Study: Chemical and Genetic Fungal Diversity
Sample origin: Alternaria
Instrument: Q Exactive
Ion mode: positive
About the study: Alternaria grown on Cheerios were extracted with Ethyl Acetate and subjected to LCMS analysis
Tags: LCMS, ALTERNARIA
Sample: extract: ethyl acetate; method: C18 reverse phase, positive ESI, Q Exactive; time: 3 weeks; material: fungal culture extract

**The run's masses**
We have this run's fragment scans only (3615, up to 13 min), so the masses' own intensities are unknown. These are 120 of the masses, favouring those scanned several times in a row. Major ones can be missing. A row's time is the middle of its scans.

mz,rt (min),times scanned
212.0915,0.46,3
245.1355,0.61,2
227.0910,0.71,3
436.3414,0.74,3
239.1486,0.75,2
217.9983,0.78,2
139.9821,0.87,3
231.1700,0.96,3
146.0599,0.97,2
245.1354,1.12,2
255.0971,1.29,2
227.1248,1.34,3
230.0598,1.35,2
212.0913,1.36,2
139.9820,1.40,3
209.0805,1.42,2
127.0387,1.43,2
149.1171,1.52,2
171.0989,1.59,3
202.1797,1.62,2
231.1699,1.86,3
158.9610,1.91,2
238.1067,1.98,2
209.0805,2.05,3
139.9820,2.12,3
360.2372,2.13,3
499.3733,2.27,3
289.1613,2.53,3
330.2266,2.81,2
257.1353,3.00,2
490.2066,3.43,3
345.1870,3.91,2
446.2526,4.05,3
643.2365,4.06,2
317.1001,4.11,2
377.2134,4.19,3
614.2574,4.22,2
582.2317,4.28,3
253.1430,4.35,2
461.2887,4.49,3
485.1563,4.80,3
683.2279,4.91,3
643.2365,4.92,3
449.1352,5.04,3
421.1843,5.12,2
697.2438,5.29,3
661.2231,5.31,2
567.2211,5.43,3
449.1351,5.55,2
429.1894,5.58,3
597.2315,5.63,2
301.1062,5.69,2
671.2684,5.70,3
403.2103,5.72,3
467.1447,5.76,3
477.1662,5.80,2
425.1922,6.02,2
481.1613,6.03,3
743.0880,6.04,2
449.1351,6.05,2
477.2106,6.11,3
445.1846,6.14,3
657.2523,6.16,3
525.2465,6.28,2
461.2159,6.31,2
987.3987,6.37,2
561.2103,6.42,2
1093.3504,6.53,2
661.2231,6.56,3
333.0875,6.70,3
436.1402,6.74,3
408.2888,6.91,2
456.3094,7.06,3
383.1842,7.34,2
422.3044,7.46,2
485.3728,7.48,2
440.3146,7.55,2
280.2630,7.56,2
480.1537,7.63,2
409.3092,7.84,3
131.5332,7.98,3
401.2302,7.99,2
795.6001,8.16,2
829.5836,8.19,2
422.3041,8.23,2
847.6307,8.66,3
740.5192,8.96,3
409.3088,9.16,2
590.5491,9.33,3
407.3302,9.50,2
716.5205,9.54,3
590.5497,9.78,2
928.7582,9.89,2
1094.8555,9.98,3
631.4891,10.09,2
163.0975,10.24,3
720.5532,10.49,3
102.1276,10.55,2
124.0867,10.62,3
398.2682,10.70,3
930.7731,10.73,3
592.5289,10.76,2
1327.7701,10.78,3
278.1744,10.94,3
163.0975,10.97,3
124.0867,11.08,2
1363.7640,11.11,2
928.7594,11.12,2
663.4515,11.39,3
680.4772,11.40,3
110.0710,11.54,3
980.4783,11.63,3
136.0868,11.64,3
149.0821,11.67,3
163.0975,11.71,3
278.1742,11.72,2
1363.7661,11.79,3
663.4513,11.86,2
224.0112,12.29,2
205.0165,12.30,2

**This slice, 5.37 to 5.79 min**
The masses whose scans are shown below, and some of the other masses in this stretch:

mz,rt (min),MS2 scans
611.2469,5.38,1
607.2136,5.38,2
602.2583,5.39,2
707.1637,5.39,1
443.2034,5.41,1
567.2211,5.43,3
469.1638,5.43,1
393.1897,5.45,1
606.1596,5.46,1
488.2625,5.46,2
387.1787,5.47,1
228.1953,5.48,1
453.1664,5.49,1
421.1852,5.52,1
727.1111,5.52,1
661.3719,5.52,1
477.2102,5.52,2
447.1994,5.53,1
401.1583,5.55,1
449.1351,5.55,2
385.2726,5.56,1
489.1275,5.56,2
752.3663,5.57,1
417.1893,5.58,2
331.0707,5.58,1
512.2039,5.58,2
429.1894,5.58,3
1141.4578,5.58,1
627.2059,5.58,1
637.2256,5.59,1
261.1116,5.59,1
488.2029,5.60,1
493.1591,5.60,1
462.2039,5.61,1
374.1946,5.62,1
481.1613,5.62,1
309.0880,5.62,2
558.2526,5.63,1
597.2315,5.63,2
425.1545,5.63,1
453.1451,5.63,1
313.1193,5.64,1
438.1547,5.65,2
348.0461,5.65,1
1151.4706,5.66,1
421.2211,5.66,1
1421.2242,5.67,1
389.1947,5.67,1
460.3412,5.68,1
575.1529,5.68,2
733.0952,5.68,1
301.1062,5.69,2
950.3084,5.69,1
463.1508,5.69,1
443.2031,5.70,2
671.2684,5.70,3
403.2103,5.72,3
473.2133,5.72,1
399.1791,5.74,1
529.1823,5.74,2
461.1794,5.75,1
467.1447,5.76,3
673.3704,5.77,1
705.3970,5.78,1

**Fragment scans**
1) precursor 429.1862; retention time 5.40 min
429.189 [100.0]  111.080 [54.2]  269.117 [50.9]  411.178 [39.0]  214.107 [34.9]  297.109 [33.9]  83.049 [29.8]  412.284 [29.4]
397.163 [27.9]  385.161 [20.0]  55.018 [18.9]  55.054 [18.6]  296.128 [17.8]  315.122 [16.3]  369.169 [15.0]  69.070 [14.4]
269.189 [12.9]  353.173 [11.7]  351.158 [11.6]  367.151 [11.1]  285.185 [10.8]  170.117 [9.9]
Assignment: Tentative composition C22H30NaO7+. A better scan would help confirm this. Estimated probability 0.74.
Peak formulas, by exact mass: 55.018 = C3H3O+; 55.054 = C4H7+; 69.070 = C5H9+; 83.049 = C5H7O+; 111.080 = C7H11O+; 269.117 = C17H17O3+; 269.189 = C19H25O+; 285.185 = C19H25O2+; 297.109 = C16H18NaO4+; 315.122 = C18H19O5+; 351.158 = C22H23O4+; 367.151 = C20H24NaO5+ loss of C2H6O2; 369.169 = C22H25O5+; 385.161 = C20H26NaO6+ loss of C2H4O; 397.163 = C21H26NaO6+ loss of CH4O; 411.178 = C22H28NaO6+ loss of H2O; 429.189 = C22H30NaO7+ precursor

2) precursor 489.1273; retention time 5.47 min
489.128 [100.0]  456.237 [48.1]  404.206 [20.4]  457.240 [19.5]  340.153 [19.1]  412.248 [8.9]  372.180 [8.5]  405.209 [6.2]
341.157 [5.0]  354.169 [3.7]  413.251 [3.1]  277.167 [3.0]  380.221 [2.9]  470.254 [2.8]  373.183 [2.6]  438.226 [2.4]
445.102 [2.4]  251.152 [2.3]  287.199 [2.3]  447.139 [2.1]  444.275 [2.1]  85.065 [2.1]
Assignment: Ion formula C23H27ClNaO8+; adduct and structure open. This ion alone may not settle the call.

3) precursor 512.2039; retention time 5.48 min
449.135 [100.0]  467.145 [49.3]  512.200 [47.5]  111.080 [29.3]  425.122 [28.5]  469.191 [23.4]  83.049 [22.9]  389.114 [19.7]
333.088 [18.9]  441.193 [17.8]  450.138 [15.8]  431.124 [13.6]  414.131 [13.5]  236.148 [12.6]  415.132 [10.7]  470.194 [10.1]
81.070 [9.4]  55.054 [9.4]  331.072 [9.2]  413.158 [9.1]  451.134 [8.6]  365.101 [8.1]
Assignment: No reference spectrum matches. No formula scored well. Neutral losses: C2H7N to 467.145. By mass alone: 111.080 C7H11O+, 83.049 C5H7O+, 81.070 C6H9+, 55.054 C4H7+.

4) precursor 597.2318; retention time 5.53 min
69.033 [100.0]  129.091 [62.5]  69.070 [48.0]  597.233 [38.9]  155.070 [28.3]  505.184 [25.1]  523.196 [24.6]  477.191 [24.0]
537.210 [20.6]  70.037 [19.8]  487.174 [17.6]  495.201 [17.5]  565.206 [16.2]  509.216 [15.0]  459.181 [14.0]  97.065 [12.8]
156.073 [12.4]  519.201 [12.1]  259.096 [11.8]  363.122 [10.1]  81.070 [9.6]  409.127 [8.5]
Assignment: Tentative composition C32H37O11+. Estimated probability 0.84.
Peak formulas, by exact mass: 69.033 = C4H5O+; 69.070 = C5H9+; 81.070 = C6H9+; 97.065 = C6H9O+; 129.091 = C7H13O2+; 155.070 = C8H11O3+; 259.096 = C15H15O4+; 363.122 = C22H19O5+; 409.127 = C23H21O7+; 459.181 = C28H27O6+; 477.191 = C28H29O7+; 487.174 = C29H27O7+; 495.201 = C28H31O8+; 505.184 = C29H29O8+ loss of C3H8O3; 509.216 = C29H33O8+ loss of C3H4O3; 519.201 = C30H31O8+ loss of C2H6O3; 523.196 = C29H31O9+ loss of C3H6O2; 537.210 = C30H33O9+ loss of C2H4O2; 565.206 = C31H33O10+ loss of CH4O; 597.233 = C32H37O11+ precursor

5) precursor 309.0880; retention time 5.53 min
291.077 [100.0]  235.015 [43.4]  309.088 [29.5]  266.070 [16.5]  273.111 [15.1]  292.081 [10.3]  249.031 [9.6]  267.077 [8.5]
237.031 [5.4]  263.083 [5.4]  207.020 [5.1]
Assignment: C16H18ClO4+; most likely C16H17ClO4 as [M+H]+. No structure assigned. Estimated probability 0.86.
Peak formulas, by exact mass: 207.020 = C11H8ClO2+; 235.015 = C12H8ClO3+ loss of C4H10O; 237.031 = C12H10ClO3+ loss of C4H8O; 249.031 = C13H10ClO3+ loss of C3H8O; 263.083 = C15H16ClO2+ loss of CH2O2; 266.070 = C14H15ClO3+•; 267.077 = C14H16ClO3+ loss of C2H2O; 273.111 = C16H17O4+ loss of HCl; 291.077 = C16H16ClO3+ loss of H2O; 309.088 = C16H18ClO4+ precursor

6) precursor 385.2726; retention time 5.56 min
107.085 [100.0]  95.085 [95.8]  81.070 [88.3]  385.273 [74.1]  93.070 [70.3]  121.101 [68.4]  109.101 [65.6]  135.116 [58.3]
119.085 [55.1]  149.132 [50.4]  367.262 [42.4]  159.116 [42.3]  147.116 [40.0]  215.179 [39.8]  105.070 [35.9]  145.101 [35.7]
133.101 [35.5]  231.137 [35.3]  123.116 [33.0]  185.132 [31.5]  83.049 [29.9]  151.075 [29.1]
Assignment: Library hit: terpestacin; C25H38O4; [M+H-H2O]+; CC1=CCC2(C)C(=O)C(O)=C(C(C)CO)C2CC=C(C)C(O)CCC(C)=CCC1.
Peak formulas, by exact mass: 81.070 = C6H9+; 93.070 = C7H9+; 95.085 = C7H11+; 105.070 = C8H9+; 107.085 = C8H11+; 109.101 = C8H13+; 119.085 = C9H11+; 121.101 = C9H13+; 123.116 = C9H15+; 133.101 = C10H13+; 135.116 = C10H15+; 145.101 = C11H13+; 147.116 = C11H15+; 149.132 = C11H17+; 151.075 = C9H11O2+; 159.116 = C12H15+; 185.132 = C14H17+; 215.179 = C16H23+; 231.137 = C15H19O2+; 367.262 = C25H35O2+ loss of H2O; 385.273 = C25H37O3+ precursor

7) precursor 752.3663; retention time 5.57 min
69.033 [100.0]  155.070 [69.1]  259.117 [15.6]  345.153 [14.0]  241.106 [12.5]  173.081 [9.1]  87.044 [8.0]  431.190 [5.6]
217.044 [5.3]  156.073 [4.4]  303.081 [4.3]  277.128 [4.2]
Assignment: C34H58NO17+; most likely C34H54O17 as [M+NH4]+. No structure assigned. Estimated probability 0.78. Class: Carboxylic acids and derivatives.
Peak formulas, by exact mass: 69.033 = C4H5O+; 87.044 = C4H7O2+; 155.070 = C8H11O3+; 173.081 = C8H13O4+; 241.106 = C12H17O5+; 259.117 = C12H19O6+; 277.128 = C12H21O7+; 345.153 = C16H25O8+; 431.190 = C20H31O10+
Chance of each structure for C34H54O17 [M+NH4]+: 22% CCOC(=O)CC(C)OC(=O)CC(C)OC(=O)CC(C)OC(=O)CC(C)OC(=O)CC(C)OC(=O)CC(C)OC(=O)CC(C)OC(=O)CC(C)O (in silico); 78% none of these

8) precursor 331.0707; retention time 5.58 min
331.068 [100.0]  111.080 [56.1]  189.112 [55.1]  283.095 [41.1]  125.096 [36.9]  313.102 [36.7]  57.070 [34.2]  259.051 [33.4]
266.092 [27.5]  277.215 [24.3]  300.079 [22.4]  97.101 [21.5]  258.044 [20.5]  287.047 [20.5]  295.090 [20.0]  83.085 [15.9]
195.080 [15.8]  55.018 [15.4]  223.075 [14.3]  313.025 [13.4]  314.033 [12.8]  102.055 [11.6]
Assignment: Appears at about the same time as scan 5, and the two masses fit one molecule, C16H17ClO4, as [M+H]+ there and [M+Na]+ here. From this scan alone: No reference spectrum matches. No formula scored well. By mass alone: 125.096 C8H13O+, 111.080 C7H11O+, 102.055 C4H8NO2+, 97.101 C7H13+, 83.085 C6H11+, 57.070 C4H9+, 55.018 C3H3O+.

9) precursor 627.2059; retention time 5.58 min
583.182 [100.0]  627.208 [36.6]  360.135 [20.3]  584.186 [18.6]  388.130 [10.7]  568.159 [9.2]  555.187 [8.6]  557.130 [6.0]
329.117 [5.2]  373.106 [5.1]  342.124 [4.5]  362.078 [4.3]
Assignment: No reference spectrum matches. Ranked ion formulas (unconfirmed): C32H35O13+, score 0.67. The first would be C32H34O13 as [M+H]+. Assuming C32H35O13+: assigned ions: 583.182 C30H31O12+, 557.130 C27H25O13+, 555.187 C29H31O11+, 373.106 C23H17O5+, 329.117 C22H17O3+.

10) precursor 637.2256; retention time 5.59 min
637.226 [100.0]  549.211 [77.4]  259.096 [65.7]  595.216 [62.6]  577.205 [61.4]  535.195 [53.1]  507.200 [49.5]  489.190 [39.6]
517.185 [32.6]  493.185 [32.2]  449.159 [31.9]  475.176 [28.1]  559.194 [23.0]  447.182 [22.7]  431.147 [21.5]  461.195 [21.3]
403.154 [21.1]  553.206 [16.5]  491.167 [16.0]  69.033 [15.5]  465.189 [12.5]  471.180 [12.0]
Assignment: C34H37O12+; most likely C34H36O12 as [M+H]+. No structure assigned. Estimated probability 0.92.
Peak formulas, by exact mass: 69.033 = C4H5O+; 259.096 = C15H15O4+; 403.154 = C25H23O5+; 431.147 = C26H23O6+; 449.159 = C26H25O7+; 461.195 = C28H29O6+; 465.189 = C27H29O7+; 471.180 = C29H27O6+; 475.176 = C28H27O7+; 489.190 = C29H29O7+; 491.167 = C28H27O8+; 493.185 = C28H29O8+; 507.200 = C29H31O8+; 517.185 = C30H29O8+; 535.195 = C30H31O9+; 549.211 = C31H33O9+ loss of C3H4O3; 553.206 = C30H33O10+ loss of C4H4O2; 559.194 = C32H31O9+ loss of C2H6O3; 577.205 = C32H33O10+ loss of C2H4O2; 595.216 = C32H35O11+ loss of C2H2O; 637.226 = C34H37O12+ precursor
Chance of each structure for C34H36O12 [M+H]+: 8% CC(=O)CCCC1=CC2=C(C3=C4C=C(CCCC(C)O)OC=C4C(=O)C(C)(OC(C)=O)C3=O)C(=O)C(C)(OC(C)=O)C(=O)C2=CO1 (in silico); 6% CC(=O)CCCC1=CC2=C(C3=C4CC5(CCCC(C)O5)OC=C4C(=O)C(C)(OC(C)=O)C3=O)C(=O)C(C)(OC(C)=O)C(=O)C2=CO1 (in silico); 86% none of these

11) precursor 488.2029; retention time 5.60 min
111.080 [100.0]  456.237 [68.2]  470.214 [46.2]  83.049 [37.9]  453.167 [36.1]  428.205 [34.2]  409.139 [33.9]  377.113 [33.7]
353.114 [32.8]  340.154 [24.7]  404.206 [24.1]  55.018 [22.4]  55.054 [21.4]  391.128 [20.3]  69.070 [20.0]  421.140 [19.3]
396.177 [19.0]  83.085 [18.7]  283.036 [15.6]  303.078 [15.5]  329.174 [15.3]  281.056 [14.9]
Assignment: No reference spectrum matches. No formula scored well. Neutral losses: H2O + NH3 to 453.167. By mass alone: 111.080 C7H11O+, 83.085 C6H11+, 83.049 C5H7O+, 69.070 C5H9+, 55.054 C4H7+, 55.018 C3H3O+.

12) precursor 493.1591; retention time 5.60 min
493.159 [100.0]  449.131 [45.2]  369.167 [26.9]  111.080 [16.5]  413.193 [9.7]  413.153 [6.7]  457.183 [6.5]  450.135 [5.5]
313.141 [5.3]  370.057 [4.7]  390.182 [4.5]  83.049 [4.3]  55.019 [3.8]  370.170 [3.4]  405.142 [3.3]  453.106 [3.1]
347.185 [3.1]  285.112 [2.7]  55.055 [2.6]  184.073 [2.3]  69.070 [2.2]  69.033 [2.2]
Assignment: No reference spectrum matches. No formula scored well. Neutral losses: HCl to 457.183, HPO3 to 413.193. By mass alone: 111.080 C7H11O+, 83.049 C5H7O+.

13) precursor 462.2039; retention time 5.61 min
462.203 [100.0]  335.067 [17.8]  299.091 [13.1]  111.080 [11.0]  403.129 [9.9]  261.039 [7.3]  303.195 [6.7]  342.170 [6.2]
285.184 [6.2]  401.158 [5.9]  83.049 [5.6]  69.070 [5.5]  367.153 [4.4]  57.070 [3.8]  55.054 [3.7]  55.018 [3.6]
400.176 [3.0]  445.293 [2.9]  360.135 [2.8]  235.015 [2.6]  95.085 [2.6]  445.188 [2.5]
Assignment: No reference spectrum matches. Ranked ion formulas (unconfirmed): C24H33NO6P+, score 0.12. Neutral losses: C3H9N to 403.129. By mass alone: 111.080 C7H11O+, 95.085 C7H11+, 83.049 C5H7O+, 69.070 C5H9+, 57.070 C4H9+, 55.054 C4H7+, 55.018 C3H3O+.

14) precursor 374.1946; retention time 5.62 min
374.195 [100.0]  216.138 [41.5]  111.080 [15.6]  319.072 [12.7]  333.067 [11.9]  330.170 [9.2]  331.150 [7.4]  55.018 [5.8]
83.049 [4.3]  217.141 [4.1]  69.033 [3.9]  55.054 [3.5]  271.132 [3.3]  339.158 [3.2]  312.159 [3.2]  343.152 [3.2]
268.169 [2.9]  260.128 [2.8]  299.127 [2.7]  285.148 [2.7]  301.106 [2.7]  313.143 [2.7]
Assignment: Tentative composition C21H28NO5+. Estimated probability 0.69.
Peak formulas, by exact mass: 55.018 = C3H3O+; 55.054 = C4H7+; 69.033 = C4H5O+; 83.049 = C5H7O+; 111.080 = C7H11O+; 216.138 = C14H18NO+; 260.128 = C15H18NO3+; 268.169 = C18H22NO+; 271.132 = C17H19O3+; 285.148 = C18H21O3+ loss of C3H7NO2; 299.127 = C18H19O4+ loss of C3H9NO; 301.106 = C17H17O5+ loss of C4H11N; 312.159 = C19H22NO3+ loss of C2H6O2; 313.143 = C19H21O4+ loss of C2H7NO; 330.170 = C19H24NO4+ loss of C2H4O; 339.158 = C21H23O4+ loss of H2O + NH3; 343.152 = C20H23O5+ loss of CH5N; 374.195 = C21H28NO5+ precursor
Chance of each structure for C21H27NO5 [M+H]+: 10% Hasubanonine, COC1=C(OC)C23CCc4ccc(OC)c(OC)c4C2(CCN3C)CC1=O; 6% Runanine, COC1=C(OC)C23CCc4cc(OC)c(OC)cc4C2(CCN3C)CC1=O; 84% none of these

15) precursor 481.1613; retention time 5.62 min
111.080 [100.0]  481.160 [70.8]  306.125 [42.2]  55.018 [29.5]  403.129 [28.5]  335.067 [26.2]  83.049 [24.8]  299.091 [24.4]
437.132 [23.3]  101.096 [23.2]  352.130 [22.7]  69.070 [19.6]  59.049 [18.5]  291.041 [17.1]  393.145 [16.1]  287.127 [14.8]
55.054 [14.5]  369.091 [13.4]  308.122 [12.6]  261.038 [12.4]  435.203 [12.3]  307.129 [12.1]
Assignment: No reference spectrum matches. Ranked ion formulas (unconfirmed): C28H26NaO6+, score 0.17. By mass alone: 111.080 C7H11O+, 101.096 C6H13O+, 83.049 C5H7O+, 69.070 C5H9+, 59.049 C3H7O+, 55.054 C4H7+, 55.018 C3H3O+.

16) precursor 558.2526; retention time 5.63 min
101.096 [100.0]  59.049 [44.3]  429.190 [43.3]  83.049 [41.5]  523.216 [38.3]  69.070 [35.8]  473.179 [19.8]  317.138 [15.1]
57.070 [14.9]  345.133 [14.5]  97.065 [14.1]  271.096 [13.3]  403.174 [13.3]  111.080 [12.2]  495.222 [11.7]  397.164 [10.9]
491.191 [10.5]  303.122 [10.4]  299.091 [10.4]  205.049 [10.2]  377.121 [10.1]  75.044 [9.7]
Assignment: Tentative composition C26H40NO12+. Estimated probability 0.68.
Peak formulas, by exact mass: 57.070 = C4H9+; 59.049 = C3H7O+; 69.070 = C5H9+; 75.044 = C3H7O2+; 83.049 = C5H7O+; 97.065 = C6H9O+; 101.096 = C6H13O+; 111.080 = C7H11O+; 205.049 = C11H9O4+; 271.096 = C16H15O4+; 299.091 = C17H15O5+; 303.122 = C17H19O5+; 317.138 = C18H21O5+; 397.164 = C23H25O6+; 429.190 = C24H29O7+; 473.179 = C25H29O9+; 491.191 = C25H31O10+; 495.222 = C25H35O10+ loss of CH5NO2; 523.216 = C26H35O11+ loss of H2O + NH3

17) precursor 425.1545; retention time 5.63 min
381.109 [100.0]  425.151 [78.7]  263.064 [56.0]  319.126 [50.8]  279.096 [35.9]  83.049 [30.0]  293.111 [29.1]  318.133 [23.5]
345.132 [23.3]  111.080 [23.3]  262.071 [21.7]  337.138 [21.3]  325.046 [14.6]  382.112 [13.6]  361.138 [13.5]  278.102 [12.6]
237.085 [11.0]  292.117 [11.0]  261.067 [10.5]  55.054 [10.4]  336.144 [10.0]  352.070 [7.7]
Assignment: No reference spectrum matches. No formula scored well. Neutral losses: CH2O2 + H2O to 361.138. By mass alone: 111.080 C7H11O+, 83.049 C5H7O+, 55.054 C4H7+.

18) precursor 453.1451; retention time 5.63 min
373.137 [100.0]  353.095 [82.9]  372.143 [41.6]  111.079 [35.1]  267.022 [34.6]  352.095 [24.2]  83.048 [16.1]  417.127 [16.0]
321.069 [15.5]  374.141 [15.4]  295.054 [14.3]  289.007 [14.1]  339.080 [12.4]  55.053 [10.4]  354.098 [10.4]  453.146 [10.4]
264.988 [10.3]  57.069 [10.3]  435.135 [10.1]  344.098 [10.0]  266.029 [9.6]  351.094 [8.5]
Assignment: Probably not a sample metabolite as such: iron adduct ion, FeC17H35NO7S+. Estimated probability 0.57.

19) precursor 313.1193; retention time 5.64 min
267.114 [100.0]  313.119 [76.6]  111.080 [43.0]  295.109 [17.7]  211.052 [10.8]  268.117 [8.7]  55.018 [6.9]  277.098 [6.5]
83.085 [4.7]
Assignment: Tentative composition C16H22ClO4+. Estimated probability 0.81.
Peak formulas, by exact mass: 55.018 = C3H3O+; 83.085 = C6H11+; 111.080 = C7H11O+; 211.052 = C11H12ClO2+; 267.114 = C15H20ClO2+ loss of CH2O2; 277.098 = C16H18ClO2+ loss of 2 H2O; 295.109 = C16H20ClO3+ loss of H2O; 313.119 = C16H22ClO4+ precursor
Chance of each structure for C16H21ClO4 [M+H]+: 10% CCC(C)C=CC1=CC2=C(Cl)C(=O)C(C)(O)C(O)C2CO1 (in silico); 90% none of these

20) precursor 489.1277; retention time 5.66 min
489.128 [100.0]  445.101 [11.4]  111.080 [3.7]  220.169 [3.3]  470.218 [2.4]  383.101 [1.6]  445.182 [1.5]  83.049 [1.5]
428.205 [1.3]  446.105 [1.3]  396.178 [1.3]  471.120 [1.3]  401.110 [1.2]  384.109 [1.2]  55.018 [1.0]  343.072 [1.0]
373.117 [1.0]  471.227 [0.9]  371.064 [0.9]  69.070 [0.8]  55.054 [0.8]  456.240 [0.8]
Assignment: C23H27ClNaO8+; most likely C23H27ClO8 as [M+Na]+. No structure assigned. This ion alone may not settle the call. Estimated probability 0.88.
Peak formulas, by exact mass: 55.018 = C3H3O+; 55.054 = C4H7+; 69.070 = C5H9+; 83.049 = C5H7O+; 111.080 = C7H11O+; 343.072 = C19H16ClO4+; 371.064 = C18H17ClNaO5+; 373.117 = C19H23ClNaO4+; 383.101 = C20H21ClNaO4+; 384.109 = C20H22ClNaO4+•; 401.110 = C20H23ClNaO5+ loss of C3H4O3; 445.101 = C21H23ClNaO7+ loss of C2H4O; 489.128 = C23H27ClNaO8+ precursor

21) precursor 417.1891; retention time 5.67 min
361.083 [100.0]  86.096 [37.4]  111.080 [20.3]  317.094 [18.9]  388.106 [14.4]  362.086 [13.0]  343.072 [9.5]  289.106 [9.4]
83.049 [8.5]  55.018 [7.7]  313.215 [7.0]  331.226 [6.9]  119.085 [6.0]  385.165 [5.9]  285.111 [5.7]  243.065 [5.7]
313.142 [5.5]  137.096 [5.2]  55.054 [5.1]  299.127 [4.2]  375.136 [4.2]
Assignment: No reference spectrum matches. No formula scored well. By mass alone: 137.096 C9H13O+, 119.085 C9H11+, 111.080 C7H11O+, 86.096 C5H12N+, 83.049 C5H7O+, 55.054 C4H7+, 55.018 C3H3O+. Commonly read as 86.096 (leucine or isoleucine immonium), though other structures fit.

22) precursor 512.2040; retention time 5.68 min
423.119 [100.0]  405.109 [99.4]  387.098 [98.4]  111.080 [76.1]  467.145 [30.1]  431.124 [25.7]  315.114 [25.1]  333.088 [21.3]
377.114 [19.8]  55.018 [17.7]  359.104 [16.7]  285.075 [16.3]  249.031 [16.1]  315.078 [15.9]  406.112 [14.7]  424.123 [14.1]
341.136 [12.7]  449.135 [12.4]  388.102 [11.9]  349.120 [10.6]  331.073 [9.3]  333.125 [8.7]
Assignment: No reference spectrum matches. No formula scored well. Neutral losses: C2H7N to 467.145. By mass alone: 111.080 C7H11O+, 55.018 C3H3O+.

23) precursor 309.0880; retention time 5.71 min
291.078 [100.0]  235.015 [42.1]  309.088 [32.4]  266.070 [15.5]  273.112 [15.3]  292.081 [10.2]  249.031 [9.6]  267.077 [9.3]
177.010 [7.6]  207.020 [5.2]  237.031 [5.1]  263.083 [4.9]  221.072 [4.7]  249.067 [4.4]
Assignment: C16H18ClO4+; most likely C16H17ClO4 as [M+H]+. No structure assigned. Estimated probability 0.86.
Peak formulas, by exact mass: 177.010 = C10H6ClO+; 207.020 = C11H8ClO2+; 221.072 = C13H14ClO+ loss of C3H4O3; 235.015 = C12H8ClO3+ loss of C4H10O; 237.031 = C12H10ClO3+ loss of C4H8O; 249.031 = C13H10ClO3+ loss of C3H8O; 249.067 = C14H14ClO2+ loss of C2H4O2; 263.083 = C15H16ClO2+ loss of CH2O2; 266.070 = C14H15ClO3+•; 267.077 = C14H16ClO3+ loss of C2H2O; 273.112 = C16H17O4+ loss of HCl; 291.078 = C16H16ClO3+ loss of H2O; 309.088 = C16H18ClO4+ precursor

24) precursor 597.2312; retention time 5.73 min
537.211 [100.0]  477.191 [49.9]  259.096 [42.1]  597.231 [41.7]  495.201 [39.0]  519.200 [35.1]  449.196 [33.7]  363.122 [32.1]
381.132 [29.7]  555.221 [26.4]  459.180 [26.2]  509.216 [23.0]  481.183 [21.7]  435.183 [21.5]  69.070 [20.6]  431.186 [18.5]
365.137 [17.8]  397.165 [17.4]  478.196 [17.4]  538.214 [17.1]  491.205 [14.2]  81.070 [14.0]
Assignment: Ion formula C32H37O11+; adduct and structure open. Estimated probability 0.99.
Peak formulas, by exact mass: 69.070 = C5H9+; 81.070 = C6H9+; 259.096 = C15H15O4+; 363.122 = C22H19O5+; 365.137 = C22H21O5+; 381.132 = C22H21O6+; 397.165 = C23H25O6+; 431.186 = C27H27O5+; 449.196 = C27H29O6+; 459.180 = C28H27O6+; 477.191 = C28H29O7+; 481.183 = C27H29O8+; 491.205 = C29H31O7+; 495.201 = C28H31O8+; 509.216 = C29H33O8+ loss of C3H4O3; 519.200 = C30H31O8+ loss of C2H6O3; 537.211 = C30H33O9+ loss of C2H4O2; 555.221 = C30H35O10+ loss of C2H2O; 597.231 = C32H37O11+ precursor

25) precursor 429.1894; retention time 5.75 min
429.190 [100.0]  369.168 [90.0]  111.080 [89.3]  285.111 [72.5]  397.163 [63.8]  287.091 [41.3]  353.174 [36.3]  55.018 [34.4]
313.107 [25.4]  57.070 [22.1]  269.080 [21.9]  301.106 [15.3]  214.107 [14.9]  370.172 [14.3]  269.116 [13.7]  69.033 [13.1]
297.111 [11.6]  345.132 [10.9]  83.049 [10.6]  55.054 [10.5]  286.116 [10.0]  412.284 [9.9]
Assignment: Tentative composition C24H29O7+. Estimated probability 0.86.
Peak formulas, by exact mass: 55.018 = C3H3O+; 55.054 = C4H7+; 57.070 = C4H9+; 69.033 = C4H5O+; 83.049 = C5H7O+; 111.080 = C7H11O+; 269.080 = C16H13O4+; 269.116 = C17H17O3+; 285.111 = C17H17O4+; 287.091 = C16H15O5+; 297.111 = C18H17O4+; 301.106 = C17H17O5+; 313.107 = C18H17O5+; 345.132 = C19H21O6+ loss of C5H8O; 353.174 = C22H25O4+ loss of C2H4O3; 369.168 = C22H25O5+ loss of C2H4O2; 397.163 = C23H25O6+ loss of CH4O; 429.190 = C24H29O7+ precursor

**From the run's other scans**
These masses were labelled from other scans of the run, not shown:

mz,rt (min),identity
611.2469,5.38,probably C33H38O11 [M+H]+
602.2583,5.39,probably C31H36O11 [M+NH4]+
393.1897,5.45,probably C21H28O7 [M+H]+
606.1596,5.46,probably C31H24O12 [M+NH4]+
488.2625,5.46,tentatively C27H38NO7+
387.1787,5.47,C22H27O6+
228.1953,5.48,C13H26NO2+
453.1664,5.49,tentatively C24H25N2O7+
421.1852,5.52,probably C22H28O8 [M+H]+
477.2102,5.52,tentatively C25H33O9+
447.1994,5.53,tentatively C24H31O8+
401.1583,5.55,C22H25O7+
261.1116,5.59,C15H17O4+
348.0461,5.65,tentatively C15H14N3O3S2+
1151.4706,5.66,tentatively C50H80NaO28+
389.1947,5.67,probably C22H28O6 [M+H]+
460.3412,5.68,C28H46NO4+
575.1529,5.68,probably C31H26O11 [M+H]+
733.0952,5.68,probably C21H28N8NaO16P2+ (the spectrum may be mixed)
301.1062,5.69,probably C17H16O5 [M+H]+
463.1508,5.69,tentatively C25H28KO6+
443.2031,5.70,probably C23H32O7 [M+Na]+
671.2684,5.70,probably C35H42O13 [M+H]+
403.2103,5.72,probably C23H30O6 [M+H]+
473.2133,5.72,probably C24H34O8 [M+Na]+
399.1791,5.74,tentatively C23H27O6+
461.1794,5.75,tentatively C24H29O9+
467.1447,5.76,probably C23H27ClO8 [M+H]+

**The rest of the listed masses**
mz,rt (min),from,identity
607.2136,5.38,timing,probably [M+Na]+ of the molecule that gives 602.2583 (C31H36O11)
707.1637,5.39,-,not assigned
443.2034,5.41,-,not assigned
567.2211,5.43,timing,probably [M+H-H2O]+ of the molecule that gives 602.2583 (C31H36O11)
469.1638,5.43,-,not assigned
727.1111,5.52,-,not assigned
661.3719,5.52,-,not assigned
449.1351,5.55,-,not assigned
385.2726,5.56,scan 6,"putatively terpestacin, C25H38O4 [M+H-H2O]+"
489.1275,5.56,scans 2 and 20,probably C23H27ClO8 [M+Na]+
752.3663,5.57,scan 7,probably C34H54O17 [M+NH4]+
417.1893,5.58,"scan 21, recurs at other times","not assigned (perhaps background, or a peak's tail)"
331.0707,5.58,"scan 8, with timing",probably [M+Na]+ of the molecule that gives 309.0880 (C16H17ClO4)
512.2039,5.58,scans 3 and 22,not assigned
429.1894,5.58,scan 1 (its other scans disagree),tentatively C22H30NaO7+
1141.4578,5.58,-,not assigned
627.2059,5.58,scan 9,not assigned
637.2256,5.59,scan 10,probably C34H36O12 [M+H]+
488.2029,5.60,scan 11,not assigned
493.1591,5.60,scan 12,not assigned
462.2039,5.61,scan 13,not assigned
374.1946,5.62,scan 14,tentatively C21H28NO5+
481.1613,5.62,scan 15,not assigned
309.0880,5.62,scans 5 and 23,probably C16H17ClO4 [M+H]+
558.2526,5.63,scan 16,tentatively C26H40NO12+
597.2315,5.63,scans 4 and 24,tentatively C32H37O11+
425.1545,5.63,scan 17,not assigned
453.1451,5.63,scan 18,probably an iron adduct ion
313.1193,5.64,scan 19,tentatively C16H22ClO4+
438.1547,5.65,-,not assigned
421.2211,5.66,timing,probably [M+H]+ of the molecule that gives 443.2031 (C23H32O7)
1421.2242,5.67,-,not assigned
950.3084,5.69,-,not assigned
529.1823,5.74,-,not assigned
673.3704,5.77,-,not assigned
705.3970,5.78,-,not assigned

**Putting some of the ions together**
- At 5.39 min, 3 masses probably come from one molecule, C31H36O11: 602.2583 [M+NH4]+, 607.2136 [M+Na]+ and 567.2211 [M+H-H2O]+.
- At 5.62 min, 2 masses probably come from one molecule, C16H17ClO4: 309.0880 [M+H]+ and 331.0707 [M+Na]+.
- At 5.70 min, 2 masses probably come from one molecule, C23H32O7: 443.2031 [M+Na]+ and 421.2211 [M+H]+.